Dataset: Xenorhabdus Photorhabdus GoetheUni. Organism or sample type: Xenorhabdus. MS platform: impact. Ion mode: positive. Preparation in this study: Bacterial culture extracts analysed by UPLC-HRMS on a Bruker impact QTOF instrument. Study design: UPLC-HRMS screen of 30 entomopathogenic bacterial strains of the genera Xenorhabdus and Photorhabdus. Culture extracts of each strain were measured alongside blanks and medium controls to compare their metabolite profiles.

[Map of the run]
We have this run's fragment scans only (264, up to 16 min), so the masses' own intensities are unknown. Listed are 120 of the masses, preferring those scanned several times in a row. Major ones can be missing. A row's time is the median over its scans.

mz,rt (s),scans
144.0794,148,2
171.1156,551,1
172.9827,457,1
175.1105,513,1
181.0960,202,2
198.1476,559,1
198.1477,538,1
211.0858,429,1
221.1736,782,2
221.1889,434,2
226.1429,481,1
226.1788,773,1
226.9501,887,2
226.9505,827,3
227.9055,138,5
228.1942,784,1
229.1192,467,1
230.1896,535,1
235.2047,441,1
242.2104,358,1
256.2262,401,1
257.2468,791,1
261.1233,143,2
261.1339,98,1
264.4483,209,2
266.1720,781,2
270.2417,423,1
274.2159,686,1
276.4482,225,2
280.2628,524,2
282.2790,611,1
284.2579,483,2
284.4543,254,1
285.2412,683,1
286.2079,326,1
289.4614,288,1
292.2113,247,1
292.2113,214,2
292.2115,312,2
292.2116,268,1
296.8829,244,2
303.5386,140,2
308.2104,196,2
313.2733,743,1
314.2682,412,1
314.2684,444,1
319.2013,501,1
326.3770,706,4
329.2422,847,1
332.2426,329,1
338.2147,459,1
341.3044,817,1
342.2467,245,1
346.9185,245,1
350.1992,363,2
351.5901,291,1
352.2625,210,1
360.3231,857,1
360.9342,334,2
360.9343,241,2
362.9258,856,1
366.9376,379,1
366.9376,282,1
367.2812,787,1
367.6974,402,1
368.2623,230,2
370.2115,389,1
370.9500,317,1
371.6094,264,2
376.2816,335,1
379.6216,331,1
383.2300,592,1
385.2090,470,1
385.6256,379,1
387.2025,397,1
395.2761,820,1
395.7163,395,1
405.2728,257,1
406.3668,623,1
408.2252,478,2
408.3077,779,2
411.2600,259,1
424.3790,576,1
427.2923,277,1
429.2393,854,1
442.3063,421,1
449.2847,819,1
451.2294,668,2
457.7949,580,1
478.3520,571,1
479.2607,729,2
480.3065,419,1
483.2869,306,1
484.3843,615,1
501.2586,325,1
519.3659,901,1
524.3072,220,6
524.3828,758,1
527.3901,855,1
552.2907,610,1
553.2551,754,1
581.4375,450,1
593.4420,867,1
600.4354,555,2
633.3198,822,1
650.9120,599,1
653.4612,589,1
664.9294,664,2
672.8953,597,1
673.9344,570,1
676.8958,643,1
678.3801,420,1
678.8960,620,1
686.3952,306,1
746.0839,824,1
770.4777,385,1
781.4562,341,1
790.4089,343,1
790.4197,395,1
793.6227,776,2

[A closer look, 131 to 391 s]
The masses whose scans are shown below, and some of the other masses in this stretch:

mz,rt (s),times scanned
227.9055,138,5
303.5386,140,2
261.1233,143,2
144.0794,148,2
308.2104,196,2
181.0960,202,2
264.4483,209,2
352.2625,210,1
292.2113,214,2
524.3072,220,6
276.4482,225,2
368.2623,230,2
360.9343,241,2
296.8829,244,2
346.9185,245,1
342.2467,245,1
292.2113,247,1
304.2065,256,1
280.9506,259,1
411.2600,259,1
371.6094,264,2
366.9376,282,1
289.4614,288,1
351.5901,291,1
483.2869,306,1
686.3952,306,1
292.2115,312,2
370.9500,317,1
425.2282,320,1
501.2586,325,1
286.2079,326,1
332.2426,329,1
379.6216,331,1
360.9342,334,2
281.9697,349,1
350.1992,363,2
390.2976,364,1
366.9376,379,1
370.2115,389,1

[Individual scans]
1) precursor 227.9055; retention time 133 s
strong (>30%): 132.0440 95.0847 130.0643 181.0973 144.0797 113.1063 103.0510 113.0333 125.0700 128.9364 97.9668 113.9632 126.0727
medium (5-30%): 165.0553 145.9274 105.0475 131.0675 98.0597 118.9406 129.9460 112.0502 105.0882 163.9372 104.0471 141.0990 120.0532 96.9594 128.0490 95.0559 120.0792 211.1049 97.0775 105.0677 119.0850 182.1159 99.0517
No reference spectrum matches. Formula: undetermined.

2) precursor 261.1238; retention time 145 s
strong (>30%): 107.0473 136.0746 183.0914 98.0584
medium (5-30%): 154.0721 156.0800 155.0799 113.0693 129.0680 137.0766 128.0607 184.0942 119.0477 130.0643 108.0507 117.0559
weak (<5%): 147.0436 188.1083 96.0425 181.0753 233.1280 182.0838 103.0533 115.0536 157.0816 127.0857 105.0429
[M+H]+ of C14H16N2O3. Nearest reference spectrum cyclo(tyrosyl-prolyl), C1(=O)C(Cc2ccc(O)cc2)N=C(O)C2CCCN12; the fit is partial, so an isomer is as likely.
Peaks: 233.1280 C13H17N2O2+ loss of CO; 155.0799 C7H11N2O2+; 147.0436 C9H7O2+; 136.0746 C8H10NO+; 127.0857 C6H11N2O+; 119.0477 C8H7O+; 113.0693 C5H9N2O+; 107.0473 C7H7O+; 105.0429 C6H5N2+; 98.0584 C5H8NO+; 96.0425 C5H6NO+

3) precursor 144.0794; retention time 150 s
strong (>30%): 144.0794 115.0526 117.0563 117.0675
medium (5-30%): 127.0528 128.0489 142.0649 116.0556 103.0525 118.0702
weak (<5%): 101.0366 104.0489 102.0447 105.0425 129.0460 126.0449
The ion is C10H10N+. Confidence 0.98.
Peaks: 144.0794 C10H10N+ precursor; 128.0489 C9H6N+ loss of CH4; 127.0528 C10H7+ loss of NH3; 117.0675 C9H9+ loss of HCN; 115.0526 C9H7+ loss of CH3N; 103.0525 C8H7+ loss of C2H3N; 101.0366 C8H5+ loss of C2H5N

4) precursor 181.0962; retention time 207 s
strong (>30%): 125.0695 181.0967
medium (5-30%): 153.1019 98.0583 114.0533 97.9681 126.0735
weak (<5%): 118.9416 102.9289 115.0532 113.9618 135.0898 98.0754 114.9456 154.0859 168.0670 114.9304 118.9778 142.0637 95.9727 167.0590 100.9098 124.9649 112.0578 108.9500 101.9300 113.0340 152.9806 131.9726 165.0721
The ion is C9H13N2O2+. Confidence 0.91.
Peaks: 181.0967 C9H13N2O2+ precursor; 153.1019 C8H13N2O+ loss of CO; 125.0695 C6H9N2O+ loss of C3H4O; 114.0533 C5H8NO2+ loss of C4H5N; 98.0583 C5H8NO+ loss of C4H5NO

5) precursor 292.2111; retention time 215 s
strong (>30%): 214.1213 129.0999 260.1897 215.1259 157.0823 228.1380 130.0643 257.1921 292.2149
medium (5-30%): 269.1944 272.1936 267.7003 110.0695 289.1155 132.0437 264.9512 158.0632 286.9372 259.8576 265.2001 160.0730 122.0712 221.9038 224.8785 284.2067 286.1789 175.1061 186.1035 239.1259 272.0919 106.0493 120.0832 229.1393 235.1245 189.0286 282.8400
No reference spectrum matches. Formula: undetermined. Neutral losses: HCN to 265.2001.

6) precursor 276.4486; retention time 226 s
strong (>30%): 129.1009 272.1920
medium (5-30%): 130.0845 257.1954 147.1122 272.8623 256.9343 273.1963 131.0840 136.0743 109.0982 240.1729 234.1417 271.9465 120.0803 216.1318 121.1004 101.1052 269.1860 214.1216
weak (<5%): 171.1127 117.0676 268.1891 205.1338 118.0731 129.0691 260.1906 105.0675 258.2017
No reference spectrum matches. Formula: undetermined.

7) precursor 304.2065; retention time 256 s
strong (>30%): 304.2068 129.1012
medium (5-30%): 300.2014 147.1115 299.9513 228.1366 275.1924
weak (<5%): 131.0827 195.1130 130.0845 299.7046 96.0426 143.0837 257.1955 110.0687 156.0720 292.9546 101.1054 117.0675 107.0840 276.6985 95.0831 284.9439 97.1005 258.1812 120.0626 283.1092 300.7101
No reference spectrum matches. Formula: undetermined. Small ions: 120.0626 C4H10NO3+, 101.1054 C5H13N2+, 97.1005 C7H13+.

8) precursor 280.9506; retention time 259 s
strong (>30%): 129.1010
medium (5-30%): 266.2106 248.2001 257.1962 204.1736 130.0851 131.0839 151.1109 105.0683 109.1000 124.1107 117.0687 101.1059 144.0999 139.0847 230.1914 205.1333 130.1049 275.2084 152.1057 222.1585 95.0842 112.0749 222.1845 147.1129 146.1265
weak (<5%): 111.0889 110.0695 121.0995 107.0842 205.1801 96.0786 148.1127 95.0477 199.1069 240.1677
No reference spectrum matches. Formula: undetermined.

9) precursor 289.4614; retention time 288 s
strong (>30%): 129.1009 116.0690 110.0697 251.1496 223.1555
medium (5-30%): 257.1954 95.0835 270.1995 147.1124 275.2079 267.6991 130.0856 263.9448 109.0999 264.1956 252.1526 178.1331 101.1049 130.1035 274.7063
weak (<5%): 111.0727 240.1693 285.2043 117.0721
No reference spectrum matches. Formula: undetermined.

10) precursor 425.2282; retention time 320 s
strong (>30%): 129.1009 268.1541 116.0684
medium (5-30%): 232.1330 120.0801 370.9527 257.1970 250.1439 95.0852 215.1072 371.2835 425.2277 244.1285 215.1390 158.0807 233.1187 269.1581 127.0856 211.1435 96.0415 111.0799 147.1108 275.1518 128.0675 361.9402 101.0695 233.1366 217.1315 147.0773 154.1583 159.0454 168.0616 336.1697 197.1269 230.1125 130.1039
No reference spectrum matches. Formula: undetermined. Small ions: 154.1583 C10H20N+, 120.0801 C8H10N+, 116.0684 C5H10NO2+, 101.0695 C4H9N2O+, 95.0852 C7H11+. Commonly read as 120.0801 (phenylalanine immonium), though other structures fit.

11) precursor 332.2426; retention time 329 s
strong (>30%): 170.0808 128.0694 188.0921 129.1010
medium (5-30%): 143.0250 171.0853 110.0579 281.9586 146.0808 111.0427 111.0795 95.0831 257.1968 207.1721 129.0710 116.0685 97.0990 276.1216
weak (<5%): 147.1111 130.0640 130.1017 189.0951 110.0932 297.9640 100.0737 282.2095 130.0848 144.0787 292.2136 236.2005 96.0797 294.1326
Best ion formula, uncertain: C17H34NO5+. Confidence 0.61.
Peaks: 207.1721 C14H23O+; 188.0921 C8H14NO4+; 170.0808 C8H12NO3+; 146.0808 C6H12NO3+; 130.0640 C9H8N+; 128.0694 C6H10NO2+; 116.0685 C5H10NO2+; 111.0795 C7H11O+; 111.0427 C6H7O2+; 110.0579 C6H8NO+; 97.0990 C7H13+; 95.0831 C7H11+

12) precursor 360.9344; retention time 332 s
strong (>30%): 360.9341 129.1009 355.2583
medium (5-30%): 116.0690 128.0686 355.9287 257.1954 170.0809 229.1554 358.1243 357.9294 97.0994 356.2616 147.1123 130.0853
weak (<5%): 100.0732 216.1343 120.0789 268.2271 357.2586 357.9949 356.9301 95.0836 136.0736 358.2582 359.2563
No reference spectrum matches. Formula: undetermined. Small ions: 116.0690 C5H10NO2+, 97.0994 C7H13+.

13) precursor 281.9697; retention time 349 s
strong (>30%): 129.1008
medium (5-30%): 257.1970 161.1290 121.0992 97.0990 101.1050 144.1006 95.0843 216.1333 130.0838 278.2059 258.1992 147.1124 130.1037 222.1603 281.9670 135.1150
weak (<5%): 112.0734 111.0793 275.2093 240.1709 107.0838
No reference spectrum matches. Formula: undetermined.

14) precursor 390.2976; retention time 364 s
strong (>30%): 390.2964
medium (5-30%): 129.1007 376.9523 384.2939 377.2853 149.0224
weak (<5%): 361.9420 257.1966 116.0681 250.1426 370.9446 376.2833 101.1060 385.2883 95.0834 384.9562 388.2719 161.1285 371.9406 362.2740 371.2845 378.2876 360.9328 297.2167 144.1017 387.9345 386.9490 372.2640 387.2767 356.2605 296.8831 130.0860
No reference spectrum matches. Formula: undetermined. Small ions: 116.0681 C5H10NO2+, 101.1060 C5H13N2+.

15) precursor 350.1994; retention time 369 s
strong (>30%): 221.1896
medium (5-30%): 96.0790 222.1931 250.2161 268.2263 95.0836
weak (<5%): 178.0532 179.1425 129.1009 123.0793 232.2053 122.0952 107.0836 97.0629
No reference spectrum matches. Tentative formulas, best first: C16H32NO5S+, score 0.14.

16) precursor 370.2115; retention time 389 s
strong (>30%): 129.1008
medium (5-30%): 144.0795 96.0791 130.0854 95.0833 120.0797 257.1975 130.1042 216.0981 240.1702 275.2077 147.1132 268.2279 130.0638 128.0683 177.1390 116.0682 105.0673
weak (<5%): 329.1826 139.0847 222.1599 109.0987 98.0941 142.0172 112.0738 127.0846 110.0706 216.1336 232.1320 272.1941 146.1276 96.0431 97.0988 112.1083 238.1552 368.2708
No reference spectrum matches. Tentative formulas, best first: C21H28N3O3+, score 0.44. Small ions: 116.0682 C5H10NO2+.

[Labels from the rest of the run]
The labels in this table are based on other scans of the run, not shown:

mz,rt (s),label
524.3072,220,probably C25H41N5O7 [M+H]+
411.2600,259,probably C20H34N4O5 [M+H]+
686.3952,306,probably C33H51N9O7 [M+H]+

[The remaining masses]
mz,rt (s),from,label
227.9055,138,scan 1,unlabelled
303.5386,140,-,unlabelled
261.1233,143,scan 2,"tentatively cyclo(tyrosyl-prolyl) or an isomer, C14H16N2O3 [M+H]+"
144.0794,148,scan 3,C10H10N+
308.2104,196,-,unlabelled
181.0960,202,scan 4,C9H13N2O2+
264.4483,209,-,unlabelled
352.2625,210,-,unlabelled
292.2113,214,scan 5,unlabelled
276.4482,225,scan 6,unlabelled
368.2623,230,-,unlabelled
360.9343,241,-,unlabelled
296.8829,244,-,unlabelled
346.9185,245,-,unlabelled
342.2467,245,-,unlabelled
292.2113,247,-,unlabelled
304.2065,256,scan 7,unlabelled
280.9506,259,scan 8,unlabelled
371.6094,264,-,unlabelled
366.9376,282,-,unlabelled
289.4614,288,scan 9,unlabelled
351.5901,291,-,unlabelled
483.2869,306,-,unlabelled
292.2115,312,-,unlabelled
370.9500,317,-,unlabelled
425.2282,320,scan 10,unlabelled
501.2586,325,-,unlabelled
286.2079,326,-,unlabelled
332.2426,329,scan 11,tentatively C17H34NO5+
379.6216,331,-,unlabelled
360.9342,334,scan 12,unlabelled
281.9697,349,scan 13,unlabelled
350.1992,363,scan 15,unlabelled
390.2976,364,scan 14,unlabelled
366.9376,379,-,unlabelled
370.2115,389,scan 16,unlabelled